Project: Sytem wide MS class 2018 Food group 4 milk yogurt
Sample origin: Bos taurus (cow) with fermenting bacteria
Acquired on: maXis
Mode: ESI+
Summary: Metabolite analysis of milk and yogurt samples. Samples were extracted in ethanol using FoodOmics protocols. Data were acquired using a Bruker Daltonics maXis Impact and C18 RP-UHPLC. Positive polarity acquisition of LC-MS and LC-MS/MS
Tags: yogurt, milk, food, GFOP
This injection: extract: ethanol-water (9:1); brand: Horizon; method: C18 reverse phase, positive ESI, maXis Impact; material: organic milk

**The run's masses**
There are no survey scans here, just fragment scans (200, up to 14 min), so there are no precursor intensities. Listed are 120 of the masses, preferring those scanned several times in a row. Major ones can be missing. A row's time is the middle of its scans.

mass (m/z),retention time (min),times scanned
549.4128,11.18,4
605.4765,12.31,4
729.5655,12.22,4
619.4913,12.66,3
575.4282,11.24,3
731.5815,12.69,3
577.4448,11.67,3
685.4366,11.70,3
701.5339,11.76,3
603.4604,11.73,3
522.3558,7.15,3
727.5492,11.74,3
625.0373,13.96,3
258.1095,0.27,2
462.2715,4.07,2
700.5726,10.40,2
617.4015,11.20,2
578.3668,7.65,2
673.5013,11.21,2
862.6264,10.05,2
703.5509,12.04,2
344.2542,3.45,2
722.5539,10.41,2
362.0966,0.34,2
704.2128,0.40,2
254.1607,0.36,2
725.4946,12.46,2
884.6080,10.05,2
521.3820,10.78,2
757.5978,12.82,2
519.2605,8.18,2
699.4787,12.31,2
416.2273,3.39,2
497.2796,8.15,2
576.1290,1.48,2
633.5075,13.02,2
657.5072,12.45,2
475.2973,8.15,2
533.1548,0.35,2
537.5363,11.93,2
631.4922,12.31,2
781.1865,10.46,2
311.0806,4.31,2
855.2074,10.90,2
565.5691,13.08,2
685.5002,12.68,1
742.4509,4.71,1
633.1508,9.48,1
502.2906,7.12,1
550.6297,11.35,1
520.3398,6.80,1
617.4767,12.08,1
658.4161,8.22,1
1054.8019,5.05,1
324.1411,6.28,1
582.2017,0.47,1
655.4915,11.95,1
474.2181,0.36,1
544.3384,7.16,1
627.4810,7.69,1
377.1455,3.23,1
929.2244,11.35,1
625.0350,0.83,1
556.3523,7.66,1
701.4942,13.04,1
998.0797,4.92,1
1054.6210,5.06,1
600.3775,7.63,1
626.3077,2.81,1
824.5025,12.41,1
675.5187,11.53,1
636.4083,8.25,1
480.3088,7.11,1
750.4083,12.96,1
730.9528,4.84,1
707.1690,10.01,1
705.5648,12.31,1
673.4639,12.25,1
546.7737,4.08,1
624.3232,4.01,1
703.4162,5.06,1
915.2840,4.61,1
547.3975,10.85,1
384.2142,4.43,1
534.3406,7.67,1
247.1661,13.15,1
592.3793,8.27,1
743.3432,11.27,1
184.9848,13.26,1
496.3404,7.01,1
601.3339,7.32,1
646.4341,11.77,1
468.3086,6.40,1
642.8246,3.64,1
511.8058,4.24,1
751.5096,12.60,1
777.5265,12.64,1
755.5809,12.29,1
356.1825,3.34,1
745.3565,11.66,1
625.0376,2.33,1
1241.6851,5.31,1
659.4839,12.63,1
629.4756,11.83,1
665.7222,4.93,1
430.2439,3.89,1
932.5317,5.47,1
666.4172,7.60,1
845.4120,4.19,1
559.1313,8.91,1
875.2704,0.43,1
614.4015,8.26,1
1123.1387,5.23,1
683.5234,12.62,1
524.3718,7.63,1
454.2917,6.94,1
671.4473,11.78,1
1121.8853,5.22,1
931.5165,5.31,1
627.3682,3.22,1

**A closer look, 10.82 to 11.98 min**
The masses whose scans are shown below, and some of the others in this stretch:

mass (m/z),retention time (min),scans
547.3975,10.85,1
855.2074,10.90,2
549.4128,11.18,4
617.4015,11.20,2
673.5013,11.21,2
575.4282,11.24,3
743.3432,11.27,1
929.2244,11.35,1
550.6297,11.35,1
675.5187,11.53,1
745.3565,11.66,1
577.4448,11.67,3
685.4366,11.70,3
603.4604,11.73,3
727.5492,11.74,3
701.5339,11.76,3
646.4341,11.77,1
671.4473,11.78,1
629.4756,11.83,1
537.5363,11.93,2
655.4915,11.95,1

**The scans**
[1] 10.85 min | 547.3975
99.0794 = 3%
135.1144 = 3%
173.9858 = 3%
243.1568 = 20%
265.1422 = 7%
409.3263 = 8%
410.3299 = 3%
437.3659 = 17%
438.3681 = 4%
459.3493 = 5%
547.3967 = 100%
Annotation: Tentative composition C31H56NaO6+.
Peaks: m/z 99.0794 C6H11O+ | m/z 243.1568 C11H24NaO4+ | m/z 409.3263 C23H46NaO4+ | m/z 547.3967 C31H56NaO6+ (precursor)

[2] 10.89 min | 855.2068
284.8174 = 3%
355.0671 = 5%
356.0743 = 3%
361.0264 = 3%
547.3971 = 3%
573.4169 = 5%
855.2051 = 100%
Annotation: Tentative composition C42H40NaO18+. A better scan would help confirm this.

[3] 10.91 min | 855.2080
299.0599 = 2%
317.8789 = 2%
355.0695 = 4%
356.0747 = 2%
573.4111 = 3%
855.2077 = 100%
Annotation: Tentative composition C42H40NaO18+. A better scan would help confirm this.
Peaks: m/z 299.0599 C9H15O11+ | m/z 356.0747 C15H16O10+• | m/z 855.2077 C42H40NaO18+ (precursor)

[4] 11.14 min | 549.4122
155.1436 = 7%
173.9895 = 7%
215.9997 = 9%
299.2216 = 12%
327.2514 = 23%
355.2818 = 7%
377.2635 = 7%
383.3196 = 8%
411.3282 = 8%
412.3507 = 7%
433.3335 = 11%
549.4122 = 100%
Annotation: Tentative composition C31H58NaO6+. A better scan would help confirm this.

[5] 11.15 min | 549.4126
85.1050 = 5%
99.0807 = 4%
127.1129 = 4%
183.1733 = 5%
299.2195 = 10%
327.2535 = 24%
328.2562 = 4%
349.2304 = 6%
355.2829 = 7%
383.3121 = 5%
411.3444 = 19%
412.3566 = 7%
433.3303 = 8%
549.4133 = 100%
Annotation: Tentative composition C31H58NaO6+.
Peaks: m/z 99.0807 C6H11O+ | m/z 183.1733 C12H23O+ | m/z 299.2195 C15H32NaO4+ | m/z 327.2535 C19H35O4+ | m/z 383.3121 C21H44NaO4+ | m/z 433.3303 C25H46NaO4+ | m/z 549.4133 C31H58NaO6+ (precursor)

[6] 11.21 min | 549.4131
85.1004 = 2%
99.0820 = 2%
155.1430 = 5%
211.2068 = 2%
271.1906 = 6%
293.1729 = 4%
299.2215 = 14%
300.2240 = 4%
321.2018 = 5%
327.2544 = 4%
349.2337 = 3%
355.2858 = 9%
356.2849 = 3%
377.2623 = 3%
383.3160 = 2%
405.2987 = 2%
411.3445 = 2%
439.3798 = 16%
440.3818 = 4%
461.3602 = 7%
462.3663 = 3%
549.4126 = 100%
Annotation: Tentative composition C31H58NaO6+.
Peaks: m/z 85.1004 C6H13+ | m/z 155.1430 C10H19O+ | m/z 271.1906 C15H27O4+ | m/z 299.2215 C17H31O4+ | m/z 321.2018 C17H30NaO4+ | m/z 327.2544 C19H35O4+ | m/z 349.2337 C19H34NaO4+ | m/z 355.2858 C21H39O4+ | m/z 383.3160 C23H43O4+ | m/z 405.2987 C23H42NaO4+ | m/z 439.3798 C27H51O4+ | m/z 549.4126 C31H58NaO6+ (precursor)

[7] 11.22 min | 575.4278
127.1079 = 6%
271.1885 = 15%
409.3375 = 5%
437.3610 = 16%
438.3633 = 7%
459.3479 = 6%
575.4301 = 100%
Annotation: Likely formula C33H60O6 ([M+Na]+, ion C33H60NaO6+). Likely class: Glycerolipids. A better scan would help confirm this.
Peaks: m/z 271.1885 C13H28NaO4+ | m/z 575.4301 C33H60NaO6+ (precursor)

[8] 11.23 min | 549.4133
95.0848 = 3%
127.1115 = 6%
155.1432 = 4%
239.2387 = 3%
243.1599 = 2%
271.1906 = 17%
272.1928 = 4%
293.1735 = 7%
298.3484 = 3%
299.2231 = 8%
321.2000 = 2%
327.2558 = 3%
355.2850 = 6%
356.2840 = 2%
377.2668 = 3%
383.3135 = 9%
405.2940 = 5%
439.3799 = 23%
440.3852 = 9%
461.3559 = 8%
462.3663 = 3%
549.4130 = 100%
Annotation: Tentative composition C31H58NaO6+.
Peaks: m/z 95.0848 C7H11+ | m/z 127.1115 C8H15O+ | m/z 155.1432 C10H19O+ | m/z 243.1599 C13H23O4+ | m/z 271.1906 C15H27O4+ | m/z 355.2850 C21H39O4+ | m/z 377.2668 C21H38NaO4+ | m/z 439.3799 C27H51O4+ | m/z 549.4130 C31H58NaO6+ (precursor)

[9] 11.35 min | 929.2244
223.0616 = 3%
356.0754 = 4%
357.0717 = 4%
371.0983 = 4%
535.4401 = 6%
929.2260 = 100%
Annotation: Reads as siloxane background ion. A better scan would help confirm this.

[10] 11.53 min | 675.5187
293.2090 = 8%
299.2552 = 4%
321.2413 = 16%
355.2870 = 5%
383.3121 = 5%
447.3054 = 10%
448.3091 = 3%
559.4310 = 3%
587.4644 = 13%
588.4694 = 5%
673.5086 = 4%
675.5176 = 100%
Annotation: Tentative composition C39H72NaO7+.
Peaks: m/z 293.2090 C16H30NaO3+ | m/z 383.3121 C21H44NaO4+ | m/z 447.3054 C25H44NaO5+ | m/z 559.4310 C33H60NaO5+ | m/z 675.5176 C39H72NaO7+ (precursor)

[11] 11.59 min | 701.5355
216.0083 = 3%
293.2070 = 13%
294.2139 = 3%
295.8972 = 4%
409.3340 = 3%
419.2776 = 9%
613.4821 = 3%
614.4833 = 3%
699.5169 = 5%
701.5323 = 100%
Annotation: Tentative composition C41H74NaO7+.
Peaks: m/z 293.2070 C16H30NaO3+ | m/z 701.5323 C41H74NaO7+ (precursor)

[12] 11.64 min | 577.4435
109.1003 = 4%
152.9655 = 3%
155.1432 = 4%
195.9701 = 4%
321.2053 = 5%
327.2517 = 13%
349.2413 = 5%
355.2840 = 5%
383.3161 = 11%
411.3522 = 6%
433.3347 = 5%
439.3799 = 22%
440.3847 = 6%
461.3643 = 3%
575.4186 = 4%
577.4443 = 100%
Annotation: Tentative composition C33H62NaO6+.
Peaks: m/z 109.1003 C8H13+ | m/z 155.1432 C10H19O+ | m/z 355.2840 C21H39O4+ | m/z 383.3161 C23H43O4+ | m/z 439.3799 C27H51O4+ | m/z 577.4443 C33H62NaO6+ (precursor)

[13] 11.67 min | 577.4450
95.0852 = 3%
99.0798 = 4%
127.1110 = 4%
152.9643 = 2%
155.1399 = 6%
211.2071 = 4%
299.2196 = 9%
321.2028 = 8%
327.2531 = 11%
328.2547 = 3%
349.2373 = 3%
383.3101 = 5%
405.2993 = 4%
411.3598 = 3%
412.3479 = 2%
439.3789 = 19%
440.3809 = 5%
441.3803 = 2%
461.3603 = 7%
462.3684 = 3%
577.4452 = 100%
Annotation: Tentative composition C33H62NaO6+.
Peaks: m/z 95.0852 C7H11+ | m/z 99.0798 C6H11O+ | m/z 127.1110 C8H15O+ | m/z 299.2196 C15H32NaO4+ | m/z 321.2028 C17H30NaO4+ | m/z 327.2531 C19H35O4+ | m/z 405.2993 C23H42NaO4+ | m/z 411.3598 C27H48NaO+ | m/z 439.3789 C27H51O4+ | m/z 461.3603 C27H50NaO4+ | m/z 577.4452 C33H62NaO6+ (precursor)

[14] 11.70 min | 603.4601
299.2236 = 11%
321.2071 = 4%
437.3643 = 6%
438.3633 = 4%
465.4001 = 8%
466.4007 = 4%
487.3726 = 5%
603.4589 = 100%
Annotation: Composition C35H64NaO6+; not identified further. A better scan would help confirm this.

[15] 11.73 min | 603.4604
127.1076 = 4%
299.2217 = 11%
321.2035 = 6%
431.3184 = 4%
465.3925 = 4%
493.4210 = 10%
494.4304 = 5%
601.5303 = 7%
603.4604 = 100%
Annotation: Tentative composition C35H64NaO6+.
Peaks: m/z 299.2217 C17H31O4+ | m/z 321.2035 C17H30NaO4+ | m/z 493.4210 C29H58NaO4+ | m/z 603.4604 C35H64NaO6+ (precursor)

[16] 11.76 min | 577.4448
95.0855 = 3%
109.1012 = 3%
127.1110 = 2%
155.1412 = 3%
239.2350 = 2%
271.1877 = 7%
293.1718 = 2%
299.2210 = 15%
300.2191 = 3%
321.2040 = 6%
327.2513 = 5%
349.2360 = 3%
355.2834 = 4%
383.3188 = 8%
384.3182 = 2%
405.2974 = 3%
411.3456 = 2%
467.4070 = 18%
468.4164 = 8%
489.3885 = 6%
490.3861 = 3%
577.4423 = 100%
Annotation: Tentative composition C33H62NaO6+.
Peaks: m/z 95.0855 C7H11+ | m/z 109.1012 C8H13+ | m/z 127.1110 C8H15O+ | m/z 271.1877 C13H28NaO4+ | m/z 293.1718 C15H26NaO4+ | m/z 299.2210 C17H31O4+ | m/z 321.2040 C17H30NaO4+ | m/z 349.2360 C19H34NaO4+ | m/z 405.2974 C23H42NaO4+ | m/z 489.3885 C29H54NaO4+ | m/z 577.4423 C33H62NaO6+ (precursor)

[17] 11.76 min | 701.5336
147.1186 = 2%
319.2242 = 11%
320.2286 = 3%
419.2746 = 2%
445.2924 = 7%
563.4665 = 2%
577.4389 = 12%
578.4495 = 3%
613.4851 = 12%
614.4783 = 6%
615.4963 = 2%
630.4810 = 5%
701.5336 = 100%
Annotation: Tentative composition C41H74NaO7+.
Peaks: m/z 319.2242 C18H32NaO3+ | m/z 419.2746 C23H40NaO5+ | m/z 445.2924 C25H42NaO5+ | m/z 613.4851 C39H65O5+ | m/z 630.4810 C37H67NaO6+• | m/z 701.5336 C41H74NaO7+ (precursor)

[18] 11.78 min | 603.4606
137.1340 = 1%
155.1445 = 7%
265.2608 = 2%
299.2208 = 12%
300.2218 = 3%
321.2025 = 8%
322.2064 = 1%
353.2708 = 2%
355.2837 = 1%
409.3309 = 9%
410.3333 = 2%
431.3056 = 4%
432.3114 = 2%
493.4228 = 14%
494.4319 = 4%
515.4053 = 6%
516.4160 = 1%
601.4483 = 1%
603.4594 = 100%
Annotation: Tentative composition C35H64NaO6+.
Peaks: m/z 299.2208 C17H31O4+ | m/z 321.2025 C17H30NaO4+ | m/z 355.2837 C21H39O4+ | m/z 409.3309 C25H45O4+ | m/z 515.4053 C31H56NaO4+ | m/z 603.4594 C35H64NaO6+ (precursor)

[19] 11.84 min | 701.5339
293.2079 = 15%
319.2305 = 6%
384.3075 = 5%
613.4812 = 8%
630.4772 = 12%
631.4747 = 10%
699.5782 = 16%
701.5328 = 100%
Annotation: Tentative composition C41H74NaO7+. A better scan would help confirm this.

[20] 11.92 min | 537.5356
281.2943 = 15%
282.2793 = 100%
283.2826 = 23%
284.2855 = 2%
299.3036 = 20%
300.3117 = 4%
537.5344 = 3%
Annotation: Tentatively N-[2-(hexadecanoylamino)ethyl]hexadecanamide, CCCCCCCCCCCCCCCC(=O)NCCNC(=O)CCCCCCCCCCCCCCC or a related isomer (C34H68N2O2, [M+H]+). Likely class: Fatty Acyls.
Peaks: m/z 281.2943 C18H37N2+ | m/z 282.2793 C18H36NO+ | m/z 537.5344 C34H69N2O2+ (precursor)

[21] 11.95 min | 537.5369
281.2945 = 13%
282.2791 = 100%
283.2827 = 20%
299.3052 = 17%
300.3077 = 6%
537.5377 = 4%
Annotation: Tentatively N-[2-(hexadecanoylamino)ethyl]hexadecanamide, CCCCCCCCCCCCCCCC(=O)NCCNC(=O)CCCCCCCCCCCCCCC or a related isomer (C34H68N2O2, [M+H]+). Likely class: Fatty Acyls.
Peaks: m/z 281.2945 C18H37N2+ | m/z 282.2791 C18H36NO+ | m/z 299.3052 C18H39N2O+ | m/z 537.5377 C34H69N2O2+ (precursor)

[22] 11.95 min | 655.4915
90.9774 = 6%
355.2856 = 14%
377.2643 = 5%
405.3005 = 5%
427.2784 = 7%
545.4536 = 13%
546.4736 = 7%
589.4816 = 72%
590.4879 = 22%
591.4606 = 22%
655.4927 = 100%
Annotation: Likely formula C39H68O6 ([M+Na]+, ion C39H68NaO6+). Likely class: Glycerolipids.
Peaks: m/z 355.2856 C21H39O4+ | m/z 377.2643 C21H38NaO4+ | m/z 405.3005 C25H41O4+ | m/z 655.4927 C39H68NaO6+ (precursor)

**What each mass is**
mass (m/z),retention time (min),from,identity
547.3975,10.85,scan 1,tentatively C31H56NaO6+
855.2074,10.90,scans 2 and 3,tentatively C42H40NaO18+
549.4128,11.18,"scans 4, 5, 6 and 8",tentatively C31H58NaO6+
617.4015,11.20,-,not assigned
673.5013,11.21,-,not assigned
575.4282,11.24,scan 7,probably C33H60O6 [M+Na]+
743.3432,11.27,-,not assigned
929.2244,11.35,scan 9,probably a siloxane background ion
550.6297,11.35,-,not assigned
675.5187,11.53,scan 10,tentatively C39H72NaO7+
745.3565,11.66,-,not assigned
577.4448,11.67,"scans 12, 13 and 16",tentatively C33H62NaO6+
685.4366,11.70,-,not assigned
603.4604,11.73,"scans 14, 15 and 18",probably C35H64NaO6+
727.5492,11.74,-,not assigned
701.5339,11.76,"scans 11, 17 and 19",tentatively C41H74NaO7+
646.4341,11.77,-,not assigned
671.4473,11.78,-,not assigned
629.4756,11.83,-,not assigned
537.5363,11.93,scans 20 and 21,"tentatively N-[2-(hexadecanoylamino)ethyl]hexadecanamide or an isomer, C34H68N2O2 [M+H]+, usually a lab contaminant"
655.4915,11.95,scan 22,probably C39H68O6 [M+Na]+